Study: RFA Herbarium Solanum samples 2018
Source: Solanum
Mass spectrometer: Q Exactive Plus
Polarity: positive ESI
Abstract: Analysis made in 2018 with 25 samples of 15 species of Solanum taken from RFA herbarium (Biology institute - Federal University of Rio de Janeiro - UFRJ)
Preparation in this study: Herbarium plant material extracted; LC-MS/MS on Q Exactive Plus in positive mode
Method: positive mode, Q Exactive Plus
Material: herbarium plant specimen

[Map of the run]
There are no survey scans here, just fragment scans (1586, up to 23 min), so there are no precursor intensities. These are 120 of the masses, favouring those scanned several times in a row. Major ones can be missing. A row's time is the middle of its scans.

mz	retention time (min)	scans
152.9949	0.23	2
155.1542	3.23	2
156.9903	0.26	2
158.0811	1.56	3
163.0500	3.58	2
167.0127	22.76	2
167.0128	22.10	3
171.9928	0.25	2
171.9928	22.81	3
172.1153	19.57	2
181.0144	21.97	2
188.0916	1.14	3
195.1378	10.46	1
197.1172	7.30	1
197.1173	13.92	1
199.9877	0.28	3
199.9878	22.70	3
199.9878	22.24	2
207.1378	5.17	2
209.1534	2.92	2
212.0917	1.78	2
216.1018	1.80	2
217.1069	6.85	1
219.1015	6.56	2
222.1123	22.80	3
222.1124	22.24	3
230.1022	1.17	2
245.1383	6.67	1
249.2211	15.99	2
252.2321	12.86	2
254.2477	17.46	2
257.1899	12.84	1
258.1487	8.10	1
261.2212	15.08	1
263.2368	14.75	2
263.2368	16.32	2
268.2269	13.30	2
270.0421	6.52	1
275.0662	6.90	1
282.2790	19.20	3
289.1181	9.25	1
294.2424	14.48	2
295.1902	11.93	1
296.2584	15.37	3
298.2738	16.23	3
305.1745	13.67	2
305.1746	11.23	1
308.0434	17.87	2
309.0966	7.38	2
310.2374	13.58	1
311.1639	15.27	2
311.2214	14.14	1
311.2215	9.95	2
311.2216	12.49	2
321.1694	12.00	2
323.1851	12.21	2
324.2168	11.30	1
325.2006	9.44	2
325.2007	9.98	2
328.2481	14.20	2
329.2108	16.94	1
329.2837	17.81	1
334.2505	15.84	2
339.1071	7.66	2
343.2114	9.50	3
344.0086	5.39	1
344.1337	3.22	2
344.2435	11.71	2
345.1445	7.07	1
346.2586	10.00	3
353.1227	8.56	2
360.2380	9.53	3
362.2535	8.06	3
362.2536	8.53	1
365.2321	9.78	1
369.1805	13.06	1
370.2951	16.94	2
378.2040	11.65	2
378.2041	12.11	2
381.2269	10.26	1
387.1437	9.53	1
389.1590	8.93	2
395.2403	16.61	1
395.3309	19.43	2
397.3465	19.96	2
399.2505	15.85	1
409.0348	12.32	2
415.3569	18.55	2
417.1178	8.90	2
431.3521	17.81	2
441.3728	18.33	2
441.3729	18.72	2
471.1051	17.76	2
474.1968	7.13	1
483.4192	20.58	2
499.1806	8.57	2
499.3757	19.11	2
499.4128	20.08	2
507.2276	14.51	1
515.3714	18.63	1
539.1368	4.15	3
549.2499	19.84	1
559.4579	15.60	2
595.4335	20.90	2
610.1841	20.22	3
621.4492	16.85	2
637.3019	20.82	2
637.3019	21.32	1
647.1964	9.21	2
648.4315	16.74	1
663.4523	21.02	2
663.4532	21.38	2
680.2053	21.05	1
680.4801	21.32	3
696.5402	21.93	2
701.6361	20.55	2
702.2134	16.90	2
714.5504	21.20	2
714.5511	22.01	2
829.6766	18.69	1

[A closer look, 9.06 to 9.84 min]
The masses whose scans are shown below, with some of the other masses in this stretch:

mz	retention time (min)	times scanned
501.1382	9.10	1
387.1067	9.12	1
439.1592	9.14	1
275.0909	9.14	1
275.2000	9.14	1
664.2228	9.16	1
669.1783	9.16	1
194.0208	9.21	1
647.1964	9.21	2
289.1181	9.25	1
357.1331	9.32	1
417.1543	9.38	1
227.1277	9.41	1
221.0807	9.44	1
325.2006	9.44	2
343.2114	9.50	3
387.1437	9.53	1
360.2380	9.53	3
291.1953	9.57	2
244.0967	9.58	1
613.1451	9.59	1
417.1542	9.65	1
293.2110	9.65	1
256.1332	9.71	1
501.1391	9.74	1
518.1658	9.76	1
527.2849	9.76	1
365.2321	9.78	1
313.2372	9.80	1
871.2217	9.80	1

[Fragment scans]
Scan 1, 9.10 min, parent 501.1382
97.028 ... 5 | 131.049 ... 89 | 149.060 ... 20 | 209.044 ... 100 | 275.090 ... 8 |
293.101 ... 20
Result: Ion C25H25O11+, likely [M+H]+ of C25H24O11; structure open. Confidence 0.97.

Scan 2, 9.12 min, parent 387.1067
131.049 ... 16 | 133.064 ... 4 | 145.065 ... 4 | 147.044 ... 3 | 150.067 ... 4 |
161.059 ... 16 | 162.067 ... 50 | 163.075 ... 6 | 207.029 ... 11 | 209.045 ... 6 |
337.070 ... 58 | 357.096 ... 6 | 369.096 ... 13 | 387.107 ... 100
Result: Putatively Cleomiscosin A (C20H18O8, [M+H]+): COc1cc(C2Oc3c(OC)cc4ccc(=O)oc4c3OC2CO)ccc1O Isomers are not excluded. (Coumarinolignans)

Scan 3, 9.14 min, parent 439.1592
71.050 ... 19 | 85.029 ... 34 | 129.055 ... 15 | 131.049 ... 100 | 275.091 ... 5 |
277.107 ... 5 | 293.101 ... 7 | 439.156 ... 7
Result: Fragments: 293.101 C15H17O6+, 275.091 C15H15O5+, 131.049 C9H7O+, 129.055 C6H9O3+, 85.029 C4H5O2+, 71.050 C4H7O+. [M+H-H2O]+ of C21H28O11; a weak lead is CC1OC(OCC2OC(OC(=O)C=Cc3ccccc3)C(O)C(O)C2O)C(O)C(O)C1O or something close to it. Confidence 0.52. Class: Cinnamic acids and derivatives.
Possible structures for C21H28O11 [M+H-H2O]+ (probability): CC1OC(OCC2OC(OC(=O)C=Cc3ccccc3)C(O)C(O)C2O)C(O)C(O)C1O: 0.18; not listed: 0.82

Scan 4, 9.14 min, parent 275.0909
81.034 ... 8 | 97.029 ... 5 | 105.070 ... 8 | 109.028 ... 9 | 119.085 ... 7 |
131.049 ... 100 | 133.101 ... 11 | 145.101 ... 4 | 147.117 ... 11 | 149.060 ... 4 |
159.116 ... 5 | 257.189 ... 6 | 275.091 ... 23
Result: Fragment formulas: 131.049 C9H7O+, 109.028 C6H5O2+, 105.070 C8H9+. Composition C15H15O5+; not identified further. Confidence 0.99. Class: Cinnamic acids and derivatives.

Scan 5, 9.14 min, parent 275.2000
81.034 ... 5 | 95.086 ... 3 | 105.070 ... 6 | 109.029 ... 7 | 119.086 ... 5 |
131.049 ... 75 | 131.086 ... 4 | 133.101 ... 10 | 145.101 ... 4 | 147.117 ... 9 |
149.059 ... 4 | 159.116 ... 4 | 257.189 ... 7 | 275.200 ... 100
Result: Fragment formulas: 133.101 C10H13+, 131.049 C9H7O+. Composition C18H27O2+; not identified further. Confidence 0.99.

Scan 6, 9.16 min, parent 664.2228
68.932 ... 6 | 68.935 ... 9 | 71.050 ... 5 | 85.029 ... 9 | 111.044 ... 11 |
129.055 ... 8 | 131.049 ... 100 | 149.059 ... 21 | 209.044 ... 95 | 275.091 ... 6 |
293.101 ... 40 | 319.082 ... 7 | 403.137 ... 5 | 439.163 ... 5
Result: Peaks explained: 293.101 C15H17O6+, 209.044 C10H9O5+, 149.059 C9H9O2+, 131.049 C9H7O+, 111.044 C6H7O2+, 85.029 C4H5O2+. Tentative composition C31H38NO15+. Confidence 0.60.

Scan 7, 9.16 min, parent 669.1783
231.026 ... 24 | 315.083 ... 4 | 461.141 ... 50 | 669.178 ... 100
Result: Assigned product ions: 461.141 C21H26NaO10+, 231.026 C10H8NaO5+. Tentative composition C31H34NaO15+. Confidence 0.56.

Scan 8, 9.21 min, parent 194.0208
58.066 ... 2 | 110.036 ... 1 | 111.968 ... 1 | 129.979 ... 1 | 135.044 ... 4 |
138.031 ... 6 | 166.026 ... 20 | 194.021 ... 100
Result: Precursor loses CO to 166.026. Candidate ion formulas, none certain: C5H9NO5P+, score 0.30.

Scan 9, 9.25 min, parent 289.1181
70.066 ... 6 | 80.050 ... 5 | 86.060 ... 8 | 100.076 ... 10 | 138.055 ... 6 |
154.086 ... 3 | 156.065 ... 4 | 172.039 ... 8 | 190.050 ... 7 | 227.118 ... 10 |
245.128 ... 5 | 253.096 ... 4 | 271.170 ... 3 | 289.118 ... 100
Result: Assigned product ions: 227.118 C14H15N2O+, 190.050 C10H8NO3+, 172.039 C10H6NO2+, 100.076 C5H10NO+, 86.060 C4H8NO+, 70.066 C4H8N+. Ion C15H17N2O4+, likely [M+H]+ of C15H16N2O4; structure open. Confidence 0.82.
Possible structures for C15H16N2O4 [M+H]+ (probability): O=C(O)C1C2C(O)CCN2CC12C(=O)Nc1ccccc12 (in silico): 0.06; O=C1Nc2ccccc2C12CN1CCCC1C2(O)C(=O)O (in silico): 0.05; not listed: 0.89

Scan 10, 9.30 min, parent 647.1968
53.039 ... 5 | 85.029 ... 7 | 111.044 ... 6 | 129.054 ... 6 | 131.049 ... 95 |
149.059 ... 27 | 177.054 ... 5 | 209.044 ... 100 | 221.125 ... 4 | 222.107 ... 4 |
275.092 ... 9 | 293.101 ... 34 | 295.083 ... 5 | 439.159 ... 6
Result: Assigned ions: 275.092 C15H15O5+, 209.044 C10H9O5+, 149.059 C9H9O2+, 131.049 C9H7O+, 129.054 C6H9O3+, 85.029 C4H5O2+. Ion C31H35O15+, likely [M+H]+ of C31H34O15; structure open. Confidence 0.96.

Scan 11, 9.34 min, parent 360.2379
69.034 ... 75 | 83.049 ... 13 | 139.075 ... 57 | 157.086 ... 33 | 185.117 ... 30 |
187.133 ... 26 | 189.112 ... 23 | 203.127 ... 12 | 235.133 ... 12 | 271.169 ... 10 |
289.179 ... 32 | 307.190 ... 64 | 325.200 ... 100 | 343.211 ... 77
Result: Assigned product ions: 343.211 C18H31O6+, 325.200 C18H29O5+, 69.034 C4H5O+. Ion C18H34NO6+, likely [M+NH4]+ of C18H30O6; structure open. Confidence 0.97.

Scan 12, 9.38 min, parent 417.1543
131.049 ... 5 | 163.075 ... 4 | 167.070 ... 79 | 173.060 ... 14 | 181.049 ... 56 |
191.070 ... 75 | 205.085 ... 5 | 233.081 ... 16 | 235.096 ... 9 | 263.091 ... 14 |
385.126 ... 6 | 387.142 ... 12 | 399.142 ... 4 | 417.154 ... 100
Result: Assigned product ions: 191.070 C11H11O3+, 181.049 C9H9O4+, 167.070 C9H11O3+. Composition C22H25O8+; not identified further. Confidence 1.00. Class: Furanoid lignans.

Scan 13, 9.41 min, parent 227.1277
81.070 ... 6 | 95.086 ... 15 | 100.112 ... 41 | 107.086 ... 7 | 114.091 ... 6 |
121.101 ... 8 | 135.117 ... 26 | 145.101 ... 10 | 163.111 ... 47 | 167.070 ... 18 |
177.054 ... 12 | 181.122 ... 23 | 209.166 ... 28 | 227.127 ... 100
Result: Precursor loses CH2O2 to 181.122, CH2O2 + H2O to 163.111, C5H8O4 to 95.086, C6H10O4 to 81.070. Fragment formulas: 181.122 C11H17O2+, 167.070 C9H11O3+, 163.111 C11H15O+, 135.117 C10H15+. Ion C12H19O4+, likely [M+H]+ of C12H18O4; structure open. Confidence 0.74.

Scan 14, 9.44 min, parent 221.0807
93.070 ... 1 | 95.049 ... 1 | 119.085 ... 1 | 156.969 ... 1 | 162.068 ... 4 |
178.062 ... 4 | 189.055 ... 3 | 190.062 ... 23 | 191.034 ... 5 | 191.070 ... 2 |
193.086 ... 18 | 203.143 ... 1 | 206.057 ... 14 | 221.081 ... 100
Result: Fragment formulas: 193.086 C11H13O3+, 191.034 C10H7O4+, 189.055 C11H9O3+. C12H14O5, seen as [M+H-H2O]+. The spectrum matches 3,4,5-Trimethoxycinnamic acid, OC(=O)C=Cc1cc(OC)c(OC)c(OC)c1 (MSI level 2). Compound class: Phenylpropanoids and polyketides > Cinnamic acids and derivatives.

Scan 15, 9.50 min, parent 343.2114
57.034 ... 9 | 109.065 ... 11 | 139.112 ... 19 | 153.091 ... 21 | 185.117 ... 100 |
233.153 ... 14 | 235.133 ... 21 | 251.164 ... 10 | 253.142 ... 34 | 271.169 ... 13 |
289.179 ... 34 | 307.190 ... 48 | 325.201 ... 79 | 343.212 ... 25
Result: Elutes with scan 11, and together they fit one molecule, C18H30O6, as [M+NH4]+ there and [M+H]+ here. So this ion is probably C18H31O6+.

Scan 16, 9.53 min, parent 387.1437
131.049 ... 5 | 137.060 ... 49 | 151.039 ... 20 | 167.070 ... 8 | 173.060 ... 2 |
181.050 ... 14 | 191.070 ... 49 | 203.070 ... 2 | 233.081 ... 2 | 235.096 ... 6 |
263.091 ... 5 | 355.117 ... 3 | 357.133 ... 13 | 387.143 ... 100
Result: Composition C21H23O7+; not identified further. Confidence 1.00.

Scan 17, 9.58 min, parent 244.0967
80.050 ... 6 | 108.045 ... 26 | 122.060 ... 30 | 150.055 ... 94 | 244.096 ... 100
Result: Assigned ions: 150.055 C8H8NO2+, 122.060 C7H8NO+. Ion C14H14NO3+, likely [M+H]+ of C14H13NO3; structure open. Confidence 0.85.

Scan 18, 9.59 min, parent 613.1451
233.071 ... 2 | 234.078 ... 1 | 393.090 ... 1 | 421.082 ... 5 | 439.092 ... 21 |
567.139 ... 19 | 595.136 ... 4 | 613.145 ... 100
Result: Precursor loses H2O to 595.136, CH2O2 to 567.139. Candidate ion formulas, none certain: C30H27F2N2O8S+, score 0.73; C29H31ClNaO11+, score 0.24. Top candidate: [M+H]+ of C30H26F2N2O8S. If C30H27F2N2O8S+: fragments: 595.136 C30H25F2N2O7S+, 567.139 C29H25F2N2O6S+.

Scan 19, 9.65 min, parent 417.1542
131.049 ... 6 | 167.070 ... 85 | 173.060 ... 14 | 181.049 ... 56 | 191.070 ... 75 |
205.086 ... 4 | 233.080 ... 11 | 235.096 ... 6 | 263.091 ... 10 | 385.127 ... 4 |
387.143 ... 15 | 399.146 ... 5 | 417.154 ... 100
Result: Composition C22H25O8+; not identified further. Confidence 1.00. Class: Furanoid lignans.

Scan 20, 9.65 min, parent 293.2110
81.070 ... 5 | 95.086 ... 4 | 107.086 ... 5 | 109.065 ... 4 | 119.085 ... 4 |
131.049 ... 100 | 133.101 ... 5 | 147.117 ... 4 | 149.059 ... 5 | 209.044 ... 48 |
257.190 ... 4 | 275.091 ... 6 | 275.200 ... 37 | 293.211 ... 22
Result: Assigned ions: 275.200 C18H27O2+, 131.049 C9H7O+. Composition C18H29O3+; not identified further. Confidence 0.98.

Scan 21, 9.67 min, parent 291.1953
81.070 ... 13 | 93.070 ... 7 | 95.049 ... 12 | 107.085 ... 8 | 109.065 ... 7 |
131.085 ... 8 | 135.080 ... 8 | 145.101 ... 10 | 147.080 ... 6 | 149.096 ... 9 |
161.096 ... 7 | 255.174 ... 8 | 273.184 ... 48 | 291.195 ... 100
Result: Fragment formulas: 273.184 C18H25O2+, 255.174 C18H23O+, 149.096 C10H13O+, 145.101 C11H13+, 95.049 C6H7O+, 81.070 C6H9+. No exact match. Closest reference: FA 18:2;O3 ([M+H-2H2O]+ 293.2111), shifted by -2.0157 (-H2). That gives C18H27O3+. The scaffold is a hypothesis.

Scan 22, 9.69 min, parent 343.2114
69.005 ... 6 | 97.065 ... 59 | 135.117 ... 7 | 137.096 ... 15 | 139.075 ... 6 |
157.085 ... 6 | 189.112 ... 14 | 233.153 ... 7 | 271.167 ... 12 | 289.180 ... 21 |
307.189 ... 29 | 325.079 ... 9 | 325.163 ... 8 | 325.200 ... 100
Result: This mass peaks at the same time as that of scan 11, and the two masses fit one molecule, C18H30O6, as [M+NH4]+ there and [M+H]+ here. That would make the ion C18H31O6+.

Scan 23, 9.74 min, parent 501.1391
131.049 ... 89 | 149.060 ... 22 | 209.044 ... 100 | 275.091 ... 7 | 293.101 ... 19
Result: Assigned ions: 209.044 C10H9O5+, 131.049 C9H7O+. Composition C25H25O11+; not identified further. Confidence 0.98.

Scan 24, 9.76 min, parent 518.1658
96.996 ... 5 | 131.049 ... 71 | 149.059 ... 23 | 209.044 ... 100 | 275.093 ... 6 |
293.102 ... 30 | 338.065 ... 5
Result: Fragment formulas: 293.102 C15H17O6+, 209.044 C10H9O5+, 149.059 C9H9O2+, 131.049 C9H7O+. Tentative composition C25H28NO11+. Confidence 0.75.

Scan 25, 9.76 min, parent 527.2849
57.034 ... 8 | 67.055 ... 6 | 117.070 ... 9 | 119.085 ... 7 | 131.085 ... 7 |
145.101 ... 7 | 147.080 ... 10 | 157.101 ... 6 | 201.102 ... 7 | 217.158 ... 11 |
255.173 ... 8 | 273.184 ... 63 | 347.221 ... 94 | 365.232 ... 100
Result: Assigned product ions: 365.232 C21H33O5+, 347.221 C21H31O4+, 273.184 C18H25O2+, 217.158 C15H21O+, 147.080 C10H11O+, 117.070 C9H9+. Composition C27H43O10+; not identified further. Confidence 0.93.

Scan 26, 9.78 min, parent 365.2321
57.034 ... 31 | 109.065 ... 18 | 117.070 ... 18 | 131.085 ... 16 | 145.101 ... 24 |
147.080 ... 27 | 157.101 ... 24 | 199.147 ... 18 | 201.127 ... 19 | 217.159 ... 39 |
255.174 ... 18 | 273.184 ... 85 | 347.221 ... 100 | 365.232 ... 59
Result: Fragment formulas: 347.221 C21H31O4+, 273.184 C18H25O2+, 217.159 C15H21O+, 147.080 C10H11O+, 145.101 C11H13+, 57.034 C3H5O+. Composition C21H33O5+; not identified further. Confidence 1.00.

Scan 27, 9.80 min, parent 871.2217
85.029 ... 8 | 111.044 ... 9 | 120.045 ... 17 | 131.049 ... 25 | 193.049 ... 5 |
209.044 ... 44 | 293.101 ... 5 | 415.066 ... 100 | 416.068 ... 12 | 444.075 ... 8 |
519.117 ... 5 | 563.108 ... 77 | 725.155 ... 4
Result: Small ions: 111.044 C6H7O2+, 85.029 C4H5O2+.

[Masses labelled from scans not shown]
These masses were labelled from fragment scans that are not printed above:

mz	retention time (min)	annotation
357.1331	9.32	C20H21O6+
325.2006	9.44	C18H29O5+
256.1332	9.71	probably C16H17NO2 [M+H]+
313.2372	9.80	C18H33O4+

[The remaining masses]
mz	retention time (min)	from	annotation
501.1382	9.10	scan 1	probably C25H24O11 [M+H]+
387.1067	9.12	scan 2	putatively Cleomiscosin A, C20H18O8 [M+H]+
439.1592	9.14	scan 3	tentatively CC1OC(OCC2OC(OC(=O)C=Cc3ccccc3)C(O)C(O)C2O)C(O)C(O)C1O or an isomer, C21H28O11 [M+H-H2O]+
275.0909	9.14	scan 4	C15H15O5+
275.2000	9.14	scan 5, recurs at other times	C18H27O2+ (perhaps background, or a peak's tail)
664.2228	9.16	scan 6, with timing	probably [M+NH4]+ of the molecule that gives 647.1964 (C31H34O15)
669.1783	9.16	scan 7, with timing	probably [M+Na]+ of the molecule that gives 647.1964 (C31H34O15)
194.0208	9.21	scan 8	unassigned
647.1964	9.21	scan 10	probably C31H34O15 [M+H]+
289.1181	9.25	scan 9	probably C15H16N2O4 [M+H]+
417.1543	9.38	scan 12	C22H25O8+
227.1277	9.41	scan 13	probably C12H18O4 [M+H]+
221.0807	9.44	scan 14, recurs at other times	putatively 3,4,5-Trimethoxycinnamic acid, C12H14O5 [M+H-H2O]+ (perhaps background, or a peak's tail)
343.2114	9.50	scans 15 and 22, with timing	probably [M+H]+ of the molecule that gives 360.2380 (C18H30O6)
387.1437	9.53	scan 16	C21H23O7+
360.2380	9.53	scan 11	probably C18H30O6 [M+NH4]+
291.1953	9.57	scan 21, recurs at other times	C18H27O3+ (perhaps background, or a peak's tail)
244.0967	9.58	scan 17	probably C14H13NO3 [M+H]+
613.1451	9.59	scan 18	unassigned
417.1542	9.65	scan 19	C22H25O8+
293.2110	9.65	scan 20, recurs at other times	C18H29O3+ (perhaps background, or a peak's tail)
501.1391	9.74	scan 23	C25H25O11+
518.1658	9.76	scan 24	tentatively C25H28NO11+
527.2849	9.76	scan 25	C27H43O10+
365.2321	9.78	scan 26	C21H33O5+
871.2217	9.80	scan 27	unassigned

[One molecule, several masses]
- At 9.21 min, 3 masses probably come from one molecule, C31H34O15: 647.1964 [M+H]+, 669.1783 [M+Na]+ and 664.2228 [M+NH4]+.
- At 9.53 min, 2 masses probably come from one molecule, C18H30O6: 360.2380 [M+NH4]+ and 343.2114 [M+H]+.